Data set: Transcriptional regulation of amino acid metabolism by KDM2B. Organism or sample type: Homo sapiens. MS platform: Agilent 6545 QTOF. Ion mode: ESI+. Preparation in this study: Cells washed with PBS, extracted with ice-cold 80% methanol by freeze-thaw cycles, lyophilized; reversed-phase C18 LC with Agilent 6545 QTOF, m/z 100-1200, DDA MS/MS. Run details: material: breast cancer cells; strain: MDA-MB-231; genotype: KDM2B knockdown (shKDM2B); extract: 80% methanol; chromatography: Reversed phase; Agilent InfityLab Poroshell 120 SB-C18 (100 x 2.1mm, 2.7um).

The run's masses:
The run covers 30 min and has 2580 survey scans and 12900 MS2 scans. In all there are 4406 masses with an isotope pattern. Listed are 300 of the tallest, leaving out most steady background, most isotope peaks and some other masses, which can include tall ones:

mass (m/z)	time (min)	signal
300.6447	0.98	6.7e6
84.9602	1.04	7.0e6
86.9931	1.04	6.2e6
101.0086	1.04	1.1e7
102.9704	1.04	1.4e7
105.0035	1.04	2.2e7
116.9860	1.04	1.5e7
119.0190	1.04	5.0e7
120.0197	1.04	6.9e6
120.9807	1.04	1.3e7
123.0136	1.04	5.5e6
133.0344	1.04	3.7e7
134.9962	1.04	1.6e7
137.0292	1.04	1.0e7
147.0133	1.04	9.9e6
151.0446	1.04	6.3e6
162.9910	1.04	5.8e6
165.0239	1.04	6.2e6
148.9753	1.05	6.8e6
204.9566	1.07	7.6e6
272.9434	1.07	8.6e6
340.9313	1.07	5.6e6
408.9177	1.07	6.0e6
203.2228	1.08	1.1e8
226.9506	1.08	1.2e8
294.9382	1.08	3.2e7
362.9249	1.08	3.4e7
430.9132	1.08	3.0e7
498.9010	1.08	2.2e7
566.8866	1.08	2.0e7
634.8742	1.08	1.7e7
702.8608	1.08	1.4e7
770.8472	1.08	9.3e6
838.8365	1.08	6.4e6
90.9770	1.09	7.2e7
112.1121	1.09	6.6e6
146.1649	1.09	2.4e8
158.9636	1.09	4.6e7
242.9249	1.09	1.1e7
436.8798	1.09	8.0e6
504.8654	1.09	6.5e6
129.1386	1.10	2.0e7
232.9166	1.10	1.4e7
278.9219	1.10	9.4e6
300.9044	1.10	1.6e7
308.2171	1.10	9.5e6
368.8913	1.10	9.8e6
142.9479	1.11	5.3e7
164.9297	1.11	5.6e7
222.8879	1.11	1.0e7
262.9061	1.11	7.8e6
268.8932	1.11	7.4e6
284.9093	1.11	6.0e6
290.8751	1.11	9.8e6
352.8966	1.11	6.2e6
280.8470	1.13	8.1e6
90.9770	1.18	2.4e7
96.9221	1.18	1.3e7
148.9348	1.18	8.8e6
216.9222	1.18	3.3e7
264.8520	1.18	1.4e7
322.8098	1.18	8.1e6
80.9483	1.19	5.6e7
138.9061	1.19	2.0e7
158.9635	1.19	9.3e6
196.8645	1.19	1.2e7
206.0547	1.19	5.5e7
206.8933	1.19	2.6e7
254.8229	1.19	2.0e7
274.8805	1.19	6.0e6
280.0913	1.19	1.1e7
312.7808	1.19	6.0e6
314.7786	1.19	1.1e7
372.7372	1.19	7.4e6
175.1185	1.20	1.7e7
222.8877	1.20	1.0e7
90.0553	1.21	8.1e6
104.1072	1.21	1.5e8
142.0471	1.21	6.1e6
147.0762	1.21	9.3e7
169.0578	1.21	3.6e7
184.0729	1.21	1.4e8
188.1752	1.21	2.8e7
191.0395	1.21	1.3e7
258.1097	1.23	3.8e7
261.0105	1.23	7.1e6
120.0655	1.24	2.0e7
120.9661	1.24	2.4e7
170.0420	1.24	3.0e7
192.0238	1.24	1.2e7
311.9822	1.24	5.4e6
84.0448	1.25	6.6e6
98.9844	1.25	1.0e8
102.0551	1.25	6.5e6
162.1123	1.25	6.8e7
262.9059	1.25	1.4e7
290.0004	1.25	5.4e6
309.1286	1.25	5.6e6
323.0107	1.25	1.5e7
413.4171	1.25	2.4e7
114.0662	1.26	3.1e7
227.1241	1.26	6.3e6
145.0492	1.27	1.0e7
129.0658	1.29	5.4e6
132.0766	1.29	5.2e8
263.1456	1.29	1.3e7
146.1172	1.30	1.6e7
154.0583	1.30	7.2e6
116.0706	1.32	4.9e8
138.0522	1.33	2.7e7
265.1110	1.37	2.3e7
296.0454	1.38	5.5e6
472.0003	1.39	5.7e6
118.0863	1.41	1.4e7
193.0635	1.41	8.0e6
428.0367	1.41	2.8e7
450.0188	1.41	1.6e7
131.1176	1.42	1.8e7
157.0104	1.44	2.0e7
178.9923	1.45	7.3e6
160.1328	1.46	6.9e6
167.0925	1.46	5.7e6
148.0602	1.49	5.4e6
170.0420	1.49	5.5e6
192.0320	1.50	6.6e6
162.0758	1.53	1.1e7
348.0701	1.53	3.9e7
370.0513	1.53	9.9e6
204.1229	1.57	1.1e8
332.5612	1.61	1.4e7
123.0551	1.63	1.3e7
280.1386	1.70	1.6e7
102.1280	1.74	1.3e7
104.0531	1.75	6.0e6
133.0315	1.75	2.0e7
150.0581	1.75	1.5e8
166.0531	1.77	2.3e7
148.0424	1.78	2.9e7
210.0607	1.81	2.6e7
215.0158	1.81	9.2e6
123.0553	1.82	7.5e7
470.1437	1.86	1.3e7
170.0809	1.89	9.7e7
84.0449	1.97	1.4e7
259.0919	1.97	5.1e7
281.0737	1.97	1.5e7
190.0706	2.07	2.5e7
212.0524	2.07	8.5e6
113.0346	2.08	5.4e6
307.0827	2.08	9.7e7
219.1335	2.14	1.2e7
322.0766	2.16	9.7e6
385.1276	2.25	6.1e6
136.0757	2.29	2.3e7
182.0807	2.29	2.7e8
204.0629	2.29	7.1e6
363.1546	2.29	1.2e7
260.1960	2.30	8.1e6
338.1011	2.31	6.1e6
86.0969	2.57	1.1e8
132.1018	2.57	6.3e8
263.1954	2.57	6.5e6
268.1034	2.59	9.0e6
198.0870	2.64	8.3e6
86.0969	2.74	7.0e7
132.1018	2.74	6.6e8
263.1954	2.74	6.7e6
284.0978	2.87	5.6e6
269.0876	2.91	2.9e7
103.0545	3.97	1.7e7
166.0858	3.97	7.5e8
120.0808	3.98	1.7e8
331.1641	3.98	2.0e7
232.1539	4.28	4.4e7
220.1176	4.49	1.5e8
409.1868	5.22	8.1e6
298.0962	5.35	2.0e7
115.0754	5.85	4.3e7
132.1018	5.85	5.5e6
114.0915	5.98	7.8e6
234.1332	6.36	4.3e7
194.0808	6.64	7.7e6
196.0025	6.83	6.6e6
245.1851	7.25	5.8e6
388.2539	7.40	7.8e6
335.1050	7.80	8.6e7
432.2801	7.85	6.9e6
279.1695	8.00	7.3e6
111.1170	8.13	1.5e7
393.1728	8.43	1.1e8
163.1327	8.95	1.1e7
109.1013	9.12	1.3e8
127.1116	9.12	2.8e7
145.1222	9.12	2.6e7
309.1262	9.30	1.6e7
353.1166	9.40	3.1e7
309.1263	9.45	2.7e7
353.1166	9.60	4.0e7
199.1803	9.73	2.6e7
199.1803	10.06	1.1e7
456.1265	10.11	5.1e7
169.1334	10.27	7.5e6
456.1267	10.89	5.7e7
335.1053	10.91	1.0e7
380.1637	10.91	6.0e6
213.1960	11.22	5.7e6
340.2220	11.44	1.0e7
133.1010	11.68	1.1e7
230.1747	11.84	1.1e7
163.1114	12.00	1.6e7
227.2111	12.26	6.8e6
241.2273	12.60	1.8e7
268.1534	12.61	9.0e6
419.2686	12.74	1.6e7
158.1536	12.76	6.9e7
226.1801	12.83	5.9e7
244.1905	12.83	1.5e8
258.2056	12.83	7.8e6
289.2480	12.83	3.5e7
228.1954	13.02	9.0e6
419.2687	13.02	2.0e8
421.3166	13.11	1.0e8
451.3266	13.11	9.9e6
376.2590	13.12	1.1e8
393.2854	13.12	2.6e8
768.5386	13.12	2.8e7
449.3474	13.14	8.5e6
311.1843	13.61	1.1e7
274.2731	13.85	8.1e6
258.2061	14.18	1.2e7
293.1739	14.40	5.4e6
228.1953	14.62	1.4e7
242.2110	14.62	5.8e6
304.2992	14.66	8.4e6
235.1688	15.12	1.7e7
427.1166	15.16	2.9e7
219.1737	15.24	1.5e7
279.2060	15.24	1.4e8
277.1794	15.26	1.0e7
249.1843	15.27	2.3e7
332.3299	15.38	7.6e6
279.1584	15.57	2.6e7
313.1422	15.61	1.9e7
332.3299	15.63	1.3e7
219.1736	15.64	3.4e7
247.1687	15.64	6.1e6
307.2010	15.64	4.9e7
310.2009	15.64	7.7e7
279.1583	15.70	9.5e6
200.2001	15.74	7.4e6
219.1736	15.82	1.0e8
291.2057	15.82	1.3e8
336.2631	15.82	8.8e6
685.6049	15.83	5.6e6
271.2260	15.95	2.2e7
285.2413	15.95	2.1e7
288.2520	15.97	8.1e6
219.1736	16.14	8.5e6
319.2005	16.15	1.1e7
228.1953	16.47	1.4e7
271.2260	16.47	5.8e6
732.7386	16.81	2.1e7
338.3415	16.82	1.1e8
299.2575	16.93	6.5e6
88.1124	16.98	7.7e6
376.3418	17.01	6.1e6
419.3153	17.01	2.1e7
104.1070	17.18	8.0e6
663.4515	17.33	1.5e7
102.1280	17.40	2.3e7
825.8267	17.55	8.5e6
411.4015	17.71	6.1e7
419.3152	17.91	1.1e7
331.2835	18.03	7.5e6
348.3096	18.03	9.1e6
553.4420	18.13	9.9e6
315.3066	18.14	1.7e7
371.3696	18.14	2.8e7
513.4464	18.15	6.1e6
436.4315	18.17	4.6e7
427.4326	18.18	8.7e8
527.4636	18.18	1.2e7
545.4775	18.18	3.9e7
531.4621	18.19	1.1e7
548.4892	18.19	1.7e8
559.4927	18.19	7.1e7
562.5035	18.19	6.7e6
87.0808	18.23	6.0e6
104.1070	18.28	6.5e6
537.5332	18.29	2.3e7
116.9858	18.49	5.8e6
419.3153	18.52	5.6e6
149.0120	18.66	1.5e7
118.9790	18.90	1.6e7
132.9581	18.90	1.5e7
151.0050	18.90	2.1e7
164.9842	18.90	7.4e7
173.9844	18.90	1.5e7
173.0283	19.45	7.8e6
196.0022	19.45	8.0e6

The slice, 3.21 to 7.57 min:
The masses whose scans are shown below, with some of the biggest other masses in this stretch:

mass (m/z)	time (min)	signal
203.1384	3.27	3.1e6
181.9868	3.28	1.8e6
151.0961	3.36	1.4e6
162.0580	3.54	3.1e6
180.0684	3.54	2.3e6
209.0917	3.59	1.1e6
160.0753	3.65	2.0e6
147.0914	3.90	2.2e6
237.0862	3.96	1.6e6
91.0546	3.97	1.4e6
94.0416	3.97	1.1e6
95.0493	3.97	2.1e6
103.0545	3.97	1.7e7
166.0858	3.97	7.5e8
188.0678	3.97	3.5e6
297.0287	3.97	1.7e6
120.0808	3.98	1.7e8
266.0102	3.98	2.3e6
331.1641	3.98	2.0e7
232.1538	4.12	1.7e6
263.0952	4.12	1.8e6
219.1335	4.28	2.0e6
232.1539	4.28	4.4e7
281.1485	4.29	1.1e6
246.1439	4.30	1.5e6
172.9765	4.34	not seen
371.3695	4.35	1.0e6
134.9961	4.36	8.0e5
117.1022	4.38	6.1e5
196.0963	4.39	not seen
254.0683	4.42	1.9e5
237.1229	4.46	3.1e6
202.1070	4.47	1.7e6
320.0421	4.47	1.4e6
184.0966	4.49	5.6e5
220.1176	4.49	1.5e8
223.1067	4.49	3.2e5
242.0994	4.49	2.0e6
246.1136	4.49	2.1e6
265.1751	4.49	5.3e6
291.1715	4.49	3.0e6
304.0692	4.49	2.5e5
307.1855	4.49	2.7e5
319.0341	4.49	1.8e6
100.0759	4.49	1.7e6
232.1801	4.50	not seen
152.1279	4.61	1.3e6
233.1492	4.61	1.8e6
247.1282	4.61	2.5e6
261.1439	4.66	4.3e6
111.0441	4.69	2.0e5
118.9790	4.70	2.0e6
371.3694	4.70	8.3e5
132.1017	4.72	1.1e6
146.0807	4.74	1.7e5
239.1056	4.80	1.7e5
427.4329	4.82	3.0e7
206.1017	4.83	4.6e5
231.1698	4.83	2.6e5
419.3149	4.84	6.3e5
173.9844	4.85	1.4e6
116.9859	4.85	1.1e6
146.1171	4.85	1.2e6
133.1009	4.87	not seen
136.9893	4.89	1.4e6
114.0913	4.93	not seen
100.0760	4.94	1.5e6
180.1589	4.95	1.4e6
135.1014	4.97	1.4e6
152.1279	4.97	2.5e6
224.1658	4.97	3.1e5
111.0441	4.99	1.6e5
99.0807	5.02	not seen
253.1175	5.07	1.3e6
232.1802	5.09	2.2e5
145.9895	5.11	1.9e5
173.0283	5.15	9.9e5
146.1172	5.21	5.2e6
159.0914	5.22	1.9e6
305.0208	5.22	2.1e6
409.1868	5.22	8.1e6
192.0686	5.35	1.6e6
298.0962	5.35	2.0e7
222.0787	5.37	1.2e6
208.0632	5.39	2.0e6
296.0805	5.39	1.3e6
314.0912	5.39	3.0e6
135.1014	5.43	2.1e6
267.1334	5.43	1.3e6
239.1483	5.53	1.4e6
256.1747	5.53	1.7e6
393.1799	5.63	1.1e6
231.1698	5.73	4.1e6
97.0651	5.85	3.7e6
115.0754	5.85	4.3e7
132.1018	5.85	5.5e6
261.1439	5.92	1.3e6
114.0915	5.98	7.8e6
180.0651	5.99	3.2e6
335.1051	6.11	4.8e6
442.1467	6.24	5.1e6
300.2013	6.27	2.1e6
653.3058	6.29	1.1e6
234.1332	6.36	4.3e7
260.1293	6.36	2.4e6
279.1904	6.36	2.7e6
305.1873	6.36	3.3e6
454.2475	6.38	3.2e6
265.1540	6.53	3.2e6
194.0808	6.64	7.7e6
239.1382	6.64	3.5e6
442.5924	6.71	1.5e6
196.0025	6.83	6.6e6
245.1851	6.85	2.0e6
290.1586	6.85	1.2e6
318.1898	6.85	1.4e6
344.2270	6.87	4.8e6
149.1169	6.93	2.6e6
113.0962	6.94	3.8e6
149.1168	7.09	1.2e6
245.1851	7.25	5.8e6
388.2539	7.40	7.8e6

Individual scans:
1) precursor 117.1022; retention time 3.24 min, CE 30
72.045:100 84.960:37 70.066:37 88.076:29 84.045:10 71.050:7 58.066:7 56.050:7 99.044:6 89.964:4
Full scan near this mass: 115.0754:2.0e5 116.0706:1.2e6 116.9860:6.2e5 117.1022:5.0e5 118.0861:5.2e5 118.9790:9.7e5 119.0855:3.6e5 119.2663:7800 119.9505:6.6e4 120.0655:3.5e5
C5H13N2O+; most likely C5H12N2O as [M+H]+. No structure assigned. (p = 0.89) The spectrum may be mixed.
Chance of each structure for C5H12N2O [M+H]+:
- Tetramethylurea, CN(C)C(=O)N(C)C, p=33%
- 3-amino-N,N-dimethylpropanamide, CN(C)C(=O)CCN, p=3%
- not listed, p=64%
Assigned peaks:
- 56.050 C3H6N+
- 58.066 C3H8N+
- 70.066 C4H8N+
- 71.050 C4H7O+
- 72.045 C3H6NO+
- 88.076 C4H10NO+

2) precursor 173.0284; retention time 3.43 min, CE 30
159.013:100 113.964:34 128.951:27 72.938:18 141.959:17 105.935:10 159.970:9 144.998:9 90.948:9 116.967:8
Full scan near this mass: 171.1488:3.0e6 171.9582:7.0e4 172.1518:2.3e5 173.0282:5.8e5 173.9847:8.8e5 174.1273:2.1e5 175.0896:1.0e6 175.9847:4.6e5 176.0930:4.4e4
Reads as inorganic or metal-containing ion. (p = 0.80)

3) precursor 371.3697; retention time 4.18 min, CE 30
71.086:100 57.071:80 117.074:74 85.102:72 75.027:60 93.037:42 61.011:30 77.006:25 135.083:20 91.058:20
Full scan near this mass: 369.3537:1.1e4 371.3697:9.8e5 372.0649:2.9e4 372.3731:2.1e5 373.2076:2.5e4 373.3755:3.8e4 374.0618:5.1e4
Fragments with one fitting formula: 85.102 C6H13+, 71.086 C5H11+. No formula scored well. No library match.

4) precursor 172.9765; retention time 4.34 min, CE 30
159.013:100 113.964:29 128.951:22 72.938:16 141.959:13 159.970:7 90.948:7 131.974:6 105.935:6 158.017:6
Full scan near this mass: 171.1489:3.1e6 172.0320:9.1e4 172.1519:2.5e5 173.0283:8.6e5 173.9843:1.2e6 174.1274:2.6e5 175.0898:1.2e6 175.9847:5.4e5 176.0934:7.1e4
Reads as inorganic or metal-containing ion. (p = 0.80)

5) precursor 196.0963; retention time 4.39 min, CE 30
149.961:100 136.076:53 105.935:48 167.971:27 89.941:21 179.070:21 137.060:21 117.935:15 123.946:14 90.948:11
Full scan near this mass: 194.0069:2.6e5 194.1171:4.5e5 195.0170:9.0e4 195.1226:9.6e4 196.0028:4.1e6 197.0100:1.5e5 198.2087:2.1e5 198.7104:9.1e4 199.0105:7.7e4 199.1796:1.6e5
Tentative composition C10H14NO3+. Much of the strong signal is not assigned to this ion.

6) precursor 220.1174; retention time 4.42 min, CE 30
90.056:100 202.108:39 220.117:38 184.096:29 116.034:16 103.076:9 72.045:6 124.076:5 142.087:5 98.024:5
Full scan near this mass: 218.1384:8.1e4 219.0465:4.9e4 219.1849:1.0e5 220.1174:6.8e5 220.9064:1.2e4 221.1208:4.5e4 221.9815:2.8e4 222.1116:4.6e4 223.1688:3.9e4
[M+H]+ of pantothenic acid (C9H17NO5); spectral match. CC(C)(CO)C(O)C(=O)NCCC(=O)O.
Assigned peaks:
- 72.045 C3H6NO+
- 90.056 C3H8NO2+
- 98.024 C4H4NO2+
- 103.076 C5H11O2+
- 116.034 C4H6NO3+
- 124.076 C7H10NO+
- 142.087 C7H12NO2+
- 202.108 C9H16NO4+
- 220.117 C9H18NO5+ precursor

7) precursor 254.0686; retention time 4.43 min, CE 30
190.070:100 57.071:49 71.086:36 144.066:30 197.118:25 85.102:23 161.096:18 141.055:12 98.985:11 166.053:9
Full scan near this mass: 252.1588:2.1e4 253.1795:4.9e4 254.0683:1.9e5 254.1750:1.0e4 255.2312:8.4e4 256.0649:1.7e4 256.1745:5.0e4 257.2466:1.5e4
Fragments with one fitting formula: 144.066 C6H10NO3+, 85.102 C6H13+. No formula scored well. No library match.

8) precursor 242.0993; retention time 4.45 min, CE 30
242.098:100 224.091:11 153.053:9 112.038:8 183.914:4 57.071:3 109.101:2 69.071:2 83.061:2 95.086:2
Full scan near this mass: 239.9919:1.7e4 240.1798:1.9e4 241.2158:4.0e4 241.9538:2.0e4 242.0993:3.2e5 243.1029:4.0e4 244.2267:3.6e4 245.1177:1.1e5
Appears at about the same time as scan 6, and together they fit one molecule, C9H17NO5, as [M+H]+ there and [M+Na]+ here. From this scan alone: Mass differences fit H2O to 224.091. Fragments with one fitting formula: 69.071 C5H9+, 57.071 C4H9+. No formula scored well. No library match.

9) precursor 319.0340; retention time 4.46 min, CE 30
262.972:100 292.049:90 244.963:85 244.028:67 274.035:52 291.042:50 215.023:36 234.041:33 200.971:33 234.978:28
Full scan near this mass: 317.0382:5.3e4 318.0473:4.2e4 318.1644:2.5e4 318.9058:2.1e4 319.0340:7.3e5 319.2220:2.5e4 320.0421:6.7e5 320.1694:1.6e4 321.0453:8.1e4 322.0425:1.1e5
Reads as iron adduct ion (FeC11H16N2O4Na+). (p = 0.91)

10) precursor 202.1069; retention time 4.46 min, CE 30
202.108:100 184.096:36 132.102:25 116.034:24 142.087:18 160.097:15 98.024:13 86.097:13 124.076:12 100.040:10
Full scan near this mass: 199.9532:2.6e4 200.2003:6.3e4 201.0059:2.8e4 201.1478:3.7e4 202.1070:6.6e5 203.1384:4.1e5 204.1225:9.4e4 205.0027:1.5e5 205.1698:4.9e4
Comes out with scan 6, and together they fit one molecule, C9H17NO5, as [M+H]+ there and [M+H-H2O]+ here. So this ion is probably C9H16NO4+.
Assigned peaks:
- 86.097 C5H12N+
- 98.024 C4H4NO2+
- 100.040 C4H6NO2+
- 116.034 C4H6NO3+
- 124.076 C7H10NO+
- 132.102 C6H14NO2+
- 142.087 C7H12NO2+
- 160.097 C7H14NO3+
- 202.108 C9H16NO4+ precursor

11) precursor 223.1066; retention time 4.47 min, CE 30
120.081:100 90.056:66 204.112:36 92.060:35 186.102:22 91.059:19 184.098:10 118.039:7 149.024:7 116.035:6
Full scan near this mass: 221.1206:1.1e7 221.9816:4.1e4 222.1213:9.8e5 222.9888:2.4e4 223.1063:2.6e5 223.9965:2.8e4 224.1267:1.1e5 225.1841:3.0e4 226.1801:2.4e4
C11H15N2O3+; most likely C11H14N2O3 as [M+H]+. No structure assigned. (p = 0.84).
Assigned peaks:
- 90.056 C3H8NO2+
- 116.035 C4H6NO3+
- 120.081 C8H10N+
- 149.024 C8H5O3+
- 184.098 C9H14NO3+

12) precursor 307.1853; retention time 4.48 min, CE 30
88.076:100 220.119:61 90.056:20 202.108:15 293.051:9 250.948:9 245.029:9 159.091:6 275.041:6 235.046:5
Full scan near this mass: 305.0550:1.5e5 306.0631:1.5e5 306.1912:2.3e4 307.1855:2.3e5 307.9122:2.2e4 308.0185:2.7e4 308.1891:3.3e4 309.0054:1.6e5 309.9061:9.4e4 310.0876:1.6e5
Fragments with one fitting formula: 88.076 C4H10NO+. Tentative formulas, best first: C13H27N2O6+ 0.22. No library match.

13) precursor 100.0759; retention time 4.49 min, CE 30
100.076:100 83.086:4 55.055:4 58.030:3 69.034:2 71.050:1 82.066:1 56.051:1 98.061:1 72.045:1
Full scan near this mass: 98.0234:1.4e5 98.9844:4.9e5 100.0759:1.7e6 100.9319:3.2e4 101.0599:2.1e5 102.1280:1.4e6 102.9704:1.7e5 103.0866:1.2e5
Tentative composition C5H10NO+. (p = 0.85).
Assigned peaks:
- 55.055 C4H7+
- 56.051 C3H6N+
- 58.030 C2H4NO+
- 69.034 C4H5O+
- 71.050 C4H7O+
- 72.045 C3H6NO+
- 82.066 C5H8N+
- 100.076 C5H10NO+ precursor

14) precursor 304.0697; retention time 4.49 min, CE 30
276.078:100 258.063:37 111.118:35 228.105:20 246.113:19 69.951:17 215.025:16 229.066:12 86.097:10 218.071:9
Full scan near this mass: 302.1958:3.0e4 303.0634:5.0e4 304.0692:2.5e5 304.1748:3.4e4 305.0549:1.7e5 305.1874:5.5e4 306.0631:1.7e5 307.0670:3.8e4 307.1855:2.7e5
Fragments with one fitting formula: 86.097 C5H12N+. No formula scored well. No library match.

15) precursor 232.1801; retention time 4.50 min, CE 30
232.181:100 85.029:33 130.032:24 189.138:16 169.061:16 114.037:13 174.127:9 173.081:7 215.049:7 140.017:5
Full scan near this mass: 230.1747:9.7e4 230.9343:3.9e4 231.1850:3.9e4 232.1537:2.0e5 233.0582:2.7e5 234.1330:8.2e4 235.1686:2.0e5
Tentative composition C14H22N3+. The call may need more than this one scan.

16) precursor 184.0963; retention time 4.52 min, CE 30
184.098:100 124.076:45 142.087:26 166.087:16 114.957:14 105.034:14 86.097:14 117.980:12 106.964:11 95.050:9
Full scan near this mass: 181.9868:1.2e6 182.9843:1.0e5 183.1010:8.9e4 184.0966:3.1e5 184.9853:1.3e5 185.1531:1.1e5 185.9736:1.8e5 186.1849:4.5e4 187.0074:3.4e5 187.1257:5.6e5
Elutes with scan 6, and the two masses fit one molecule, C9H17NO5, as [M+H]+ there and [M+H-2H2O]+ here. Tentatively pantothenic acid, CC(C)(CO)C(O)C(=O)NCCC(=O)O (C9H17NO5, [M+H-2H2O]+). Another ion of the same compound would help confirm this. (p = 0.54).
Assigned peaks:
- 86.097 C5H12N+
- 95.050 C6H7O+
- 105.034 C7H5O+
- 124.076 C7H10NO+
- 142.087 C7H12NO2+
- 166.087 C9H12NO2+
- 184.098 C9H14NO3+ precursor

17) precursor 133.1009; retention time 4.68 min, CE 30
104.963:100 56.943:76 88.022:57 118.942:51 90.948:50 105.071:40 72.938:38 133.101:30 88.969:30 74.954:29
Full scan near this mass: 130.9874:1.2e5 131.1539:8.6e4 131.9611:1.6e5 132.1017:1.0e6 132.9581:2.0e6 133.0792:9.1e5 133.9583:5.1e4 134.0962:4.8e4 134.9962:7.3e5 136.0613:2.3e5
Reads as inorganic or metal-containing ion. (p = 0.80)

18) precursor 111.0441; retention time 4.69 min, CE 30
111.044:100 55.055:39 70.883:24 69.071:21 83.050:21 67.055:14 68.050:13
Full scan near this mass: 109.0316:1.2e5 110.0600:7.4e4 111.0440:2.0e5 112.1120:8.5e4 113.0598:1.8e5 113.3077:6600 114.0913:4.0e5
C6H7O2+; most likely C6H6O2 as [M+H]+. No structure assigned. (p = 0.89).
Chance of each structure for C6H6O2 [M+H]+:
- Hydroquinone, Oc1ccc(O)cc1, p=22%
- Resorcinol, Oc1cccc(O)c1, p=12%
- Catechol, Oc1ccccc1O, p=7%
- not listed, p=59%
Assigned peaks:
- 55.055 C4H7+
- 67.055 C5H7+
- 83.050 C5H7O+
- 111.044 C6H7O2+ precursor

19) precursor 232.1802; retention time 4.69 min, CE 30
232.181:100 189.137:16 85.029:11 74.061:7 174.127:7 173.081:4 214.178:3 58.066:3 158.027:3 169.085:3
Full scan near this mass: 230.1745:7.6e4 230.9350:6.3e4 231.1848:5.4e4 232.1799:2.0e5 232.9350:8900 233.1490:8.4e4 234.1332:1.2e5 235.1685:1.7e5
Tentative composition C14H22N3+. The call may need more than this one scan.

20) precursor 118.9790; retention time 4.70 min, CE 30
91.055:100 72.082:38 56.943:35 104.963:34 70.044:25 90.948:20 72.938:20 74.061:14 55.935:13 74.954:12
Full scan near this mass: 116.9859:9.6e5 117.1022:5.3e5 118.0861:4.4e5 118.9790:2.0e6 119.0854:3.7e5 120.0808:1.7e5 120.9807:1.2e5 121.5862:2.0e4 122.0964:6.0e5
Mass differences fit C2H4 to 90.948, C2H6O to 72.938. No formula scored well. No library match.

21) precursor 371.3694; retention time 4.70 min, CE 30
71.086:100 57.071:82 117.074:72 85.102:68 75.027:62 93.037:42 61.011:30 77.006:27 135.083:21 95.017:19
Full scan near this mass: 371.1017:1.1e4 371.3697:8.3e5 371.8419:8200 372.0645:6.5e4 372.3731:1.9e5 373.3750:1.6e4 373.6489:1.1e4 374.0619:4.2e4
Fragments with one fitting formula: 85.102 C6H13+, 71.086 C5H11+. No formula scored well. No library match.

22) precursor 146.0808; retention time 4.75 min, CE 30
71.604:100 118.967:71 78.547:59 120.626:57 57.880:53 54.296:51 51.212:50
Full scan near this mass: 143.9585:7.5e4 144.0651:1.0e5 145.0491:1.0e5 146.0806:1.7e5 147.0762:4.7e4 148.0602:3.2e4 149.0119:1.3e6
Ion formula C6H12NO3+; adduct and structure open. A better scan would help confirm this. Much of the strong signal is not assigned to this ion.

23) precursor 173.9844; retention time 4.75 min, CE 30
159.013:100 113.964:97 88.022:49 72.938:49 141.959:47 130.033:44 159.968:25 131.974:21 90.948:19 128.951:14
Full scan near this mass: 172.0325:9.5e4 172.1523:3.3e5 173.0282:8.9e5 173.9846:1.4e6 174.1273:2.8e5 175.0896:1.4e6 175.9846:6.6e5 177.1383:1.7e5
Reads as inorganic or metal-containing ion. (p = 0.80)

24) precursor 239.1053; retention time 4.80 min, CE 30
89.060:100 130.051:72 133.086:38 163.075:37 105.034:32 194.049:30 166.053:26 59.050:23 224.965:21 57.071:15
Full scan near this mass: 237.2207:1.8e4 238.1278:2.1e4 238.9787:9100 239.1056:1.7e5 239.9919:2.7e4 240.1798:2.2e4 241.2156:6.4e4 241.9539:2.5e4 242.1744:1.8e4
C8H19N2O4S+; most likely C8H15NO4S as [M+NH4]+. No structure assigned. (p = 0.86).
Assigned peaks:
- 57.071 C4H9+
- 59.050 C3H7O+
- 89.060 C4H9O2+
- 105.034 C7H5O+
- 130.051 C5H8NO3+
- 133.086 C6H13O3+
- 194.049 C6H12NO4S+

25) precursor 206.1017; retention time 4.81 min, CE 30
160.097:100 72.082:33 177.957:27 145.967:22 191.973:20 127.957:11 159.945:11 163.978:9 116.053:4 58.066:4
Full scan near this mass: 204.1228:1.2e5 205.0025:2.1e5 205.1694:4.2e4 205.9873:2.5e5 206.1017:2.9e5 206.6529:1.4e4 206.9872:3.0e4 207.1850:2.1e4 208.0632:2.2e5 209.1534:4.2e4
C8H16NO5+; most likely C8H15NO5 as [M+H]+. No structure assigned. (p = 0.86). Likely class: Carboxylic acids and derivatives.
Chance of each structure for C8H15NO5 [M+H]+:
- CC(C)C(NC(=O)C(O)CO)C(=O)O (in silico), p=12%
- not listed, p=88%
Assigned peaks:
- 72.082 C4H10N+
- 160.097 C7H14NO3+

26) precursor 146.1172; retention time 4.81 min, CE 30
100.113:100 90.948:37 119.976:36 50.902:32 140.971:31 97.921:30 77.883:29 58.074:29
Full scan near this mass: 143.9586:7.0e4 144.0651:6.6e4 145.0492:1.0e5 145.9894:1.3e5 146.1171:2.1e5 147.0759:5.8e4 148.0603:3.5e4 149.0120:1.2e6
Ion formula C7H16NO2+; adduct and structure open. Much of the strong signal is not assigned to this ion.

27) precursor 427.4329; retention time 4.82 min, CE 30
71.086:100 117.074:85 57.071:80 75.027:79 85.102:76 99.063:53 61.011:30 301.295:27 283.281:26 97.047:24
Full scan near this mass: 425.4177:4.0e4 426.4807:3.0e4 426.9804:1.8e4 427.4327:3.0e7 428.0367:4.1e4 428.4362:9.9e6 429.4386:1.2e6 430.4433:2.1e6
Fragments with one fitting formula: 85.102 C6H13+, 71.086 C5H11+. No formula scored well. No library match.

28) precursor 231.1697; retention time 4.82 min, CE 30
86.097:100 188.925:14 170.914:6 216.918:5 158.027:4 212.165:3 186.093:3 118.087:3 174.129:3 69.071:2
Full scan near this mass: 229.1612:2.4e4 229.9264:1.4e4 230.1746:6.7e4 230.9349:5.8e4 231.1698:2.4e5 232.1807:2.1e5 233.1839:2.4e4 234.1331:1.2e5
C11H23N2O3+; most likely C11H22N2O3 as [M+H]+. No structure assigned. (p = 0.72). Likely class: Carboxylic acids and derivatives. A better scan would help confirm this.
Assigned peaks:
- 86.097 C5H12N+

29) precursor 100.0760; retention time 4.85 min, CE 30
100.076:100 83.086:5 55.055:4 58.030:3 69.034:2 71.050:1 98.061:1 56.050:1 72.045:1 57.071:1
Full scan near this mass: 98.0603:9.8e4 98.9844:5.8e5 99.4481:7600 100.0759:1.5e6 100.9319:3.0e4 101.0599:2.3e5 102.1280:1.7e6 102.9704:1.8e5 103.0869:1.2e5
Tentative composition C5H10NO+. (p = 0.85).
Assigned peaks:
- 55.055 C4H7+
- 56.050 C3H6N+
- 57.071 C4H9+
- 58.030 C2H4NO+
- 69.034 C4H5O+
- 71.050 C4H7O+
- 72.045 C3H6NO+
- 100.076 C5H10NO+ precursor

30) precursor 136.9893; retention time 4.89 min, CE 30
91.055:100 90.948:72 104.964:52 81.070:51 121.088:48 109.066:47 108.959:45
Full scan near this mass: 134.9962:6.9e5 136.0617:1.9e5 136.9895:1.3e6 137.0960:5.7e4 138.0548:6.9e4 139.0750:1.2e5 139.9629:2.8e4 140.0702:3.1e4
Reads as iron adduct ion (FeC2H9O3+). (p = 0.96)

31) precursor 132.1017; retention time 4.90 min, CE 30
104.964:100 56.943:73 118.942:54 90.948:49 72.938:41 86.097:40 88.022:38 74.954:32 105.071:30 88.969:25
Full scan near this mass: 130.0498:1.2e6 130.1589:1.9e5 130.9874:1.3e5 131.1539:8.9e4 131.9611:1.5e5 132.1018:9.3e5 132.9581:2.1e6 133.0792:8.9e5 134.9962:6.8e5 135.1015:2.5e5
Ion formula C6H14NO2+; adduct and structure open. Possibly formed in the source. Much of the strong signal is not assigned to this ion.

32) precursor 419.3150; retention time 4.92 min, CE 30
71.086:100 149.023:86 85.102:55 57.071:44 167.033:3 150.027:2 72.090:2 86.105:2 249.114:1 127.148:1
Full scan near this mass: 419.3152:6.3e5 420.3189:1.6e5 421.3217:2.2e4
Fragments with one fitting formula: 85.102 C6H13+, 71.086 C5H11+. No formula scored well. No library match.

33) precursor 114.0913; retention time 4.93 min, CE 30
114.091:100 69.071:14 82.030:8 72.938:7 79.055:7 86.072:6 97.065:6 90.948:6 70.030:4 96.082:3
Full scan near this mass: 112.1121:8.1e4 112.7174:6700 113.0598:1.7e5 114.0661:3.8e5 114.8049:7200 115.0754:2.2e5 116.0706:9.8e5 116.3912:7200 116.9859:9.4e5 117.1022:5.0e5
Likely Caprolactam, OC1=NCCCCC1 (C6H11NO, [M+H]+). (p = 0.75).
Chance of each structure for C6H11NO [M+H]+:
- Caprolactam, OC1=NCCCCC1, p=75%
- not listed, p=25%
Assigned peaks:
- 69.071 C5H9+
- 70.030 C3H4NO+
- 79.055 C6H7+
- 96.082 C6H10N+
- 97.065 C6H9O+
- 114.091 C6H12NO+ precursor

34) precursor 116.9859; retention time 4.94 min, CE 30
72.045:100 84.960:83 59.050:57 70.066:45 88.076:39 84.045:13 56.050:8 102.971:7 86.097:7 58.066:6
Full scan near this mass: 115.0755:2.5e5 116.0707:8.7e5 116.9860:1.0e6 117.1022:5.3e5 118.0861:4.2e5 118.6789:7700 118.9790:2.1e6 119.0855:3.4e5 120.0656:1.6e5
Mass differences fit CH4O to 84.960. No formula scored well. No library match.

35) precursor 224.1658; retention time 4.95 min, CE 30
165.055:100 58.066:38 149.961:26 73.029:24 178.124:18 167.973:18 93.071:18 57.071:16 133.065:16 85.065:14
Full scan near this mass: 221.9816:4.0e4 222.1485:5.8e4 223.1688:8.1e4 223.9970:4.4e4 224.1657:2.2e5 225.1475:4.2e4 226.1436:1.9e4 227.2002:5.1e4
Fragments with one fitting formula: 93.071 C7H9+, 85.065 C5H9O+, 73.029 C3H5O2+, 57.071 C4H9+. No formula scored well. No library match.

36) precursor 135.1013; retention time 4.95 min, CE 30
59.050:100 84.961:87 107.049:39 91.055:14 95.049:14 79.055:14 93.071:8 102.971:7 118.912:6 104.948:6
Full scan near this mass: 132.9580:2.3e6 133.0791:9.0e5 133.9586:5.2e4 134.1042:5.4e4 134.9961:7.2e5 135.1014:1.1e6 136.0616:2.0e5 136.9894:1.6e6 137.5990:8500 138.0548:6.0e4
C6H15O3+; most likely C6H14O3 as [M+H]+. No structure assigned.

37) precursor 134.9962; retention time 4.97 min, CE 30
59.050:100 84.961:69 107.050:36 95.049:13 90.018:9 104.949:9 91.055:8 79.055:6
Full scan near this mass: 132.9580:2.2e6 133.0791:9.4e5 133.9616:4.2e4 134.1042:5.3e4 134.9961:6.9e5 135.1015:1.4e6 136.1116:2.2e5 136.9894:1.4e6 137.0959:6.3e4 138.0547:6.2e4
No formula scored well. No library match. The spectrum may be mixed.

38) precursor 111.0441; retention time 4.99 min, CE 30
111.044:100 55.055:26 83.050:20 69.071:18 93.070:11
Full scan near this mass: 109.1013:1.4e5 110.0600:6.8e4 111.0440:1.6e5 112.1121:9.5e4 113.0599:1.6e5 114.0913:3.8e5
C6H7O2+; most likely C6H6O2 as [M+H]+. No structure assigned. (p = 0.78).
Chance of each structure for C6H6O2 [M+H]+:
- Hydroquinone, Oc1ccc(O)cc1, p=6%
- Resorcinol, Oc1cccc(O)c1, p=5%
- Catechol, Oc1ccccc1O, p=5%
- methyl (E)-pent-2-en-4-ynoate, C#CC=CC(=O)OC, p=4%
- not listed, p=80%
Assigned peaks:
- 55.055 C4H7+
- 83.050 C5H7O+
- 111.044 C6H7O2+ precursor

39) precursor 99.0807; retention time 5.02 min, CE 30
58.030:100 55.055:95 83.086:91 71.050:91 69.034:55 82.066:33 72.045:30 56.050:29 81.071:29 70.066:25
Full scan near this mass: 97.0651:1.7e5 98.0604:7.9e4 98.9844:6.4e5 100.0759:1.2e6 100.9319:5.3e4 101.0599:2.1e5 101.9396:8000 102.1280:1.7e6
Mass differences fit H2O to 81.071, C2H4 to 71.050. Fragments with one fitting formula: 83.086 C6H11+, 81.071 C6H9+, 71.050 C4H7O+, 70.066 C4H8N+, 69.034 C4H5O+, 56.050 C3H6N+. Possible markers: 70.066 (proline immonium). No formula scored well. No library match.

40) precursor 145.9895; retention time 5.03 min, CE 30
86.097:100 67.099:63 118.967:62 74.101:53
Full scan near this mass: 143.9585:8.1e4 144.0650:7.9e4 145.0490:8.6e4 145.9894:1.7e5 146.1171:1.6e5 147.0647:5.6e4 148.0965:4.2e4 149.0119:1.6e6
Reads as inorganic or metal-containing ion. A better scan would help confirm this. (p = 0.78)

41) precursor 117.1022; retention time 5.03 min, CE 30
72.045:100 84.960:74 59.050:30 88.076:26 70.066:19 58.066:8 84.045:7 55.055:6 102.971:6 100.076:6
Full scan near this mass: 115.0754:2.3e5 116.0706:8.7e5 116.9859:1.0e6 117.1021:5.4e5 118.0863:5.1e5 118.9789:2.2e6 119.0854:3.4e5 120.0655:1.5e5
C5H13N2O+; most likely C5H12N2O as [M+H]+. No structure assigned. (p = 0.87) The spectrum may be mixed.
Chance of each structure for C5H12N2O [M+H]+:
- Tetramethylurea, CN(C)C(=O)N(C)C, p=38%
- not listed, p=62%
Assigned peaks:
- 55.055 C4H7+
- 58.066 C3H8N+
- 59.050 C3H7O+
- 70.066 C4H8N+
- 72.045 C3H6NO+
- 88.076 C4H10NO+
- 100.076 C5H10NO+

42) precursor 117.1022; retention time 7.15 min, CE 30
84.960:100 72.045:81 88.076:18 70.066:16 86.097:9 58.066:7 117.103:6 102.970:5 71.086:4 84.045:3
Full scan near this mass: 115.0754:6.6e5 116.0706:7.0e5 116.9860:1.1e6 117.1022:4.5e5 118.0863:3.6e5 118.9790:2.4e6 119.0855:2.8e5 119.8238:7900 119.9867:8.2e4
C5H13N2O+; most likely C5H12N2O as [M+H]+. No structure assigned. (p = 0.88) The spectrum may be mixed.
Chance of each structure for C5H12N2O [M+H]+:
- Tetramethylurea, CN(C)C(=O)N(C)C, p=38%
- not listed, p=62%
Assigned peaks:
- 58.066 C3H8N+
- 70.066 C4H8N+
- 72.045 C3H6NO+
- 88.076 C4H10NO+
- 117.103 C5H13N2O+ precursor

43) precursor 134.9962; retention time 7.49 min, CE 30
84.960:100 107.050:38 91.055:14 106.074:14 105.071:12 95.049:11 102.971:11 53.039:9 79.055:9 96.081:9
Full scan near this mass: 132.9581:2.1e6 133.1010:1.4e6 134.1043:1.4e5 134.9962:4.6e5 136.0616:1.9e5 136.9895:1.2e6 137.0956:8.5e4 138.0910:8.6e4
Mass differences fit CH4O to 102.971. No formula scored well. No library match.

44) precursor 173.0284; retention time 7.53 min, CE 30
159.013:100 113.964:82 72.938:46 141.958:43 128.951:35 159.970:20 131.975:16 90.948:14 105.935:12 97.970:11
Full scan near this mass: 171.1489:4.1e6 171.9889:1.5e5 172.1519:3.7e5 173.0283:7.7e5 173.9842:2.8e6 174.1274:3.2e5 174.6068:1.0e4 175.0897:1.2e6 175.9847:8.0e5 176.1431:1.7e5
Reads as inorganic or metal-containing ion. (p = 0.80)

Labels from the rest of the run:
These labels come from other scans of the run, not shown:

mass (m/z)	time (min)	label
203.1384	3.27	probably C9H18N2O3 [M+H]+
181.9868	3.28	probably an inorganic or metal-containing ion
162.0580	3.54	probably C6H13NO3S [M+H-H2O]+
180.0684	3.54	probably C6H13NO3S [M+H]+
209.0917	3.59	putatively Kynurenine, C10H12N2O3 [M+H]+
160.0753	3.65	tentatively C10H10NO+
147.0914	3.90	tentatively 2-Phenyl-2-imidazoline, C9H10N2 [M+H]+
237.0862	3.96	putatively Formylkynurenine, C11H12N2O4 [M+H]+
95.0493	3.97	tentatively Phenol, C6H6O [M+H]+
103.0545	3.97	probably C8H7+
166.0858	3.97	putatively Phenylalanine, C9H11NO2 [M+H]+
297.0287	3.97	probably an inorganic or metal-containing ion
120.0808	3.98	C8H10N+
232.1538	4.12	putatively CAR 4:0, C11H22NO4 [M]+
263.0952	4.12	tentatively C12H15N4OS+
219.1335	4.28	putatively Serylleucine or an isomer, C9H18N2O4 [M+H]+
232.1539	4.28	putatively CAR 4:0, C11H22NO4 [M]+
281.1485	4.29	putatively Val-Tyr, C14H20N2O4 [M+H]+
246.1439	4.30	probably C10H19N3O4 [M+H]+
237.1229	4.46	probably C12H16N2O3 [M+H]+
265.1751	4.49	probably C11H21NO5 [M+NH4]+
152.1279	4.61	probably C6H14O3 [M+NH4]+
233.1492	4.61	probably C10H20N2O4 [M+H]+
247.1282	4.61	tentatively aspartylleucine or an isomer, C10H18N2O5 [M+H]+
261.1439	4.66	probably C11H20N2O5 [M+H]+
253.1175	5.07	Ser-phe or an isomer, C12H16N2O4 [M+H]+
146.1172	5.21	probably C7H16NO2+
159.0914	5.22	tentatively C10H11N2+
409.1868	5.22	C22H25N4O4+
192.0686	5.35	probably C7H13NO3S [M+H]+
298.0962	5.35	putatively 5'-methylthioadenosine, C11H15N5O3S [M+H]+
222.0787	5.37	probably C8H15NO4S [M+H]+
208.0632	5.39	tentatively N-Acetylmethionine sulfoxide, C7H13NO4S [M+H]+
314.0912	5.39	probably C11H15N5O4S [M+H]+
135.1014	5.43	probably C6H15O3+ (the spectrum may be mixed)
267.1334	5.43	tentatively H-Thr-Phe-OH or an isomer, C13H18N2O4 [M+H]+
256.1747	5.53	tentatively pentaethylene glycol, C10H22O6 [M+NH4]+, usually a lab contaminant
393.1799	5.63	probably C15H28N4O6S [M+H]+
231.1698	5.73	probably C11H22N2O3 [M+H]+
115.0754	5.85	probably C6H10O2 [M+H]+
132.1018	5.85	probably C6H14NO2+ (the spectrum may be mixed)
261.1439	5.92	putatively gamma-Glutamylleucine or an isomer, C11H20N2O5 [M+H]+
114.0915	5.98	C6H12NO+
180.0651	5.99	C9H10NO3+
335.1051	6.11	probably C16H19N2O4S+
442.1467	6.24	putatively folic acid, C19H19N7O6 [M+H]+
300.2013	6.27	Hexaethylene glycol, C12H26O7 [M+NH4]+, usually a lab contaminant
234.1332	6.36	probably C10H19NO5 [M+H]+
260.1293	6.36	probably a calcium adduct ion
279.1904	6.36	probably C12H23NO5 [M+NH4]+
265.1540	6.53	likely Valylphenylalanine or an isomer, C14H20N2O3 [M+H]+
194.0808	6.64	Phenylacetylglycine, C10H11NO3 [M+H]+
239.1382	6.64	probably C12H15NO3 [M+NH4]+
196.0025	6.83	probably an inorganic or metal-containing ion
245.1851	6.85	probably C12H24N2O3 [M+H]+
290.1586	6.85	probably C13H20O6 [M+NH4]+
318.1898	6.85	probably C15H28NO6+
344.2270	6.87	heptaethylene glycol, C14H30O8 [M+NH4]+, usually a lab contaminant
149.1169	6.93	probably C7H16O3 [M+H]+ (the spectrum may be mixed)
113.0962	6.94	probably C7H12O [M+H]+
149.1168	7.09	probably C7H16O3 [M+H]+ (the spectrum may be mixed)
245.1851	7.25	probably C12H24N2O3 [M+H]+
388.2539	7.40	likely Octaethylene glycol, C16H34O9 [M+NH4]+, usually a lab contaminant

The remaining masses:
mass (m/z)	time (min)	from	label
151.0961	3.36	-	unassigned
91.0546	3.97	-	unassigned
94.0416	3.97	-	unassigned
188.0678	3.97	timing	probably [M+Na]+ of the molecule that gives 166.0858 (putatively Phenylalanine)
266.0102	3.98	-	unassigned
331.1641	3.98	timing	probably [2M+H]+ of the molecule that gives 166.0858 (putatively Phenylalanine)
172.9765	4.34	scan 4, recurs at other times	probably an inorganic or metal-containing ion (not in the survey scan, so doubtful) (perhaps background, or a peak's tail)
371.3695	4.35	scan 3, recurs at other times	unassigned (perhaps background, or a peak's tail)
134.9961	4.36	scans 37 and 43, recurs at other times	unassigned (perhaps background, or a peak's tail)
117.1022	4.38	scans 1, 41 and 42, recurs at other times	probably C5H12N2O [M+H]+ (the spectrum may be mixed) (perhaps background, or a peak's tail)
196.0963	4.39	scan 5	tentatively C10H14NO3+ (the spectrum may be mixed) (not in the survey scan, so doubtful)
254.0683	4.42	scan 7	unassigned
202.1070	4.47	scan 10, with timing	probably [M+H-H2O]+ of the molecule that gives 220.1176 (putatively pantothenic acid)
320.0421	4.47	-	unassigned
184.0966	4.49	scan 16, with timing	probably [M+H-2H2O]+ of the molecule that gives 220.1176 (putatively pantothenic acid)
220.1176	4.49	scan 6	putatively pantothenic acid, C9H17NO5 [M+H]+
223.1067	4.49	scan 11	probably C11H14N2O3 [M+H]+
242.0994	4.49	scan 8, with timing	probably [M+Na]+ of the molecule that gives 220.1176 (putatively pantothenic acid)
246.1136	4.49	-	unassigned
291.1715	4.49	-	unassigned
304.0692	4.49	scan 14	unassigned
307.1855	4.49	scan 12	unassigned
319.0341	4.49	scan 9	probably an iron adduct ion
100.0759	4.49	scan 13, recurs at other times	tentatively C5H10NO+ (perhaps background, or a peak's tail)
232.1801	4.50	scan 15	tentatively C14H22N3+ (not in the survey scan, so doubtful)
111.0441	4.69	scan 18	probably C6H6O2 [M+H]+
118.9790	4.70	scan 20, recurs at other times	unassigned (perhaps background, or a peak's tail)
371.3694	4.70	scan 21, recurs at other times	unassigned (perhaps background, or a peak's tail)
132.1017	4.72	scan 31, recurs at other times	probably C6H14NO2+ (the spectrum may be mixed) (perhaps background, or a peak's tail)
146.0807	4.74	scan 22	probably C6H12NO3+ (the spectrum may be mixed)
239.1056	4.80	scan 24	probably C8H15NO4S [M+NH4]+
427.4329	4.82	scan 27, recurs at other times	unassigned (perhaps background, or a peak's tail)
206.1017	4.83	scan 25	probably C8H15NO5 [M+H]+
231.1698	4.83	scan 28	probably C11H22N2O3 [M+H]+
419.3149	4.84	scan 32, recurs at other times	unassigned (perhaps background, or a peak's tail)
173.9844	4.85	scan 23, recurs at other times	probably an inorganic or metal-containing ion (perhaps background, or a peak's tail)
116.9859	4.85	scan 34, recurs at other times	unassigned (perhaps background, or a peak's tail)
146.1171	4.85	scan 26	probably C7H16NO2+ (the spectrum may be mixed)
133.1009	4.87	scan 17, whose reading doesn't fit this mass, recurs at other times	unassigned (perhaps background, or a peak's tail)
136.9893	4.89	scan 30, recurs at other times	probably an iron adduct ion (perhaps background, or a peak's tail)
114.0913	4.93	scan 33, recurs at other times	likely Caprolactam, C6H11NO [M+H]+, usually a lab contaminant (not in the survey scan, so doubtful) (perhaps background, or a peak's tail)
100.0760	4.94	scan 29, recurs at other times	tentatively C5H10NO+ (perhaps background, or a peak's tail)
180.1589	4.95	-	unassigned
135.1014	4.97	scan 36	probably C6H14O3 [M+H]+
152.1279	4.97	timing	probably [M+NH4]+ of the molecule that gives 135.1014 (C6H14O3)
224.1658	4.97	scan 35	unassigned
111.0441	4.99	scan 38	probably C6H6O2 [M+H]+
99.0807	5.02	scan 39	unassigned
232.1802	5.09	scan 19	tentatively C14H22N3+
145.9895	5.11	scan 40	probably an inorganic or metal-containing ion
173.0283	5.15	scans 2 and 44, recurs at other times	probably an inorganic or metal-containing ion (perhaps background, or a peak's tail)
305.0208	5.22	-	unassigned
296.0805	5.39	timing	probably [M+H-H2O]+ of the molecule that gives 314.0912 (C11H15N5O4S)
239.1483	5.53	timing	probably [M+H]+ of the molecule that gives 256.1747 (tentatively pentaethylene glycol), usually a lab contaminant
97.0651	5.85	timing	probably [M+H-H2O]+ of the molecule that gives 115.0754 (C6H10O2)
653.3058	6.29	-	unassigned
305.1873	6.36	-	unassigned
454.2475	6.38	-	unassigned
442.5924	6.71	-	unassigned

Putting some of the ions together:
- At 3.97 min, 3 masses probably come from one molecule, putatively Phenylalanine (C9H11NO2): 166.0858 [M+H]+, 188.0678 [M+Na]+ and 331.1641 [2M+H]+.
- At 4.49 min, 4 masses probably come from one molecule, putatively pantothenic acid (C9H17NO5): 220.1176 [M+H]+, 242.0994 [M+Na]+, 202.1070 [M+H-H2O]+ and 184.0966 [M+H-2H2O]+.
- At 4.97 min, 2 masses probably come from one molecule, C6H14O3: 135.1014 [M+H]+ and 152.1279 [M+NH4]+.
- At 5.39 min, 2 masses probably come from one molecule, C11H15N5O4S: 314.0912 [M+H]+ and 296.0805 [M+H-H2O]+.
- At 5.53 min, 2 masses probably come from one molecule, tentatively pentaethylene glycol (C10H22O6), usually a lab contaminant: 256.1747 [M+NH4]+ and 239.1483 [M+H]+.
- At 5.85 min, 2 masses probably come from one molecule, C6H10O2: 115.0754 [M+H]+ and 97.0651 [M+H-H2O]+.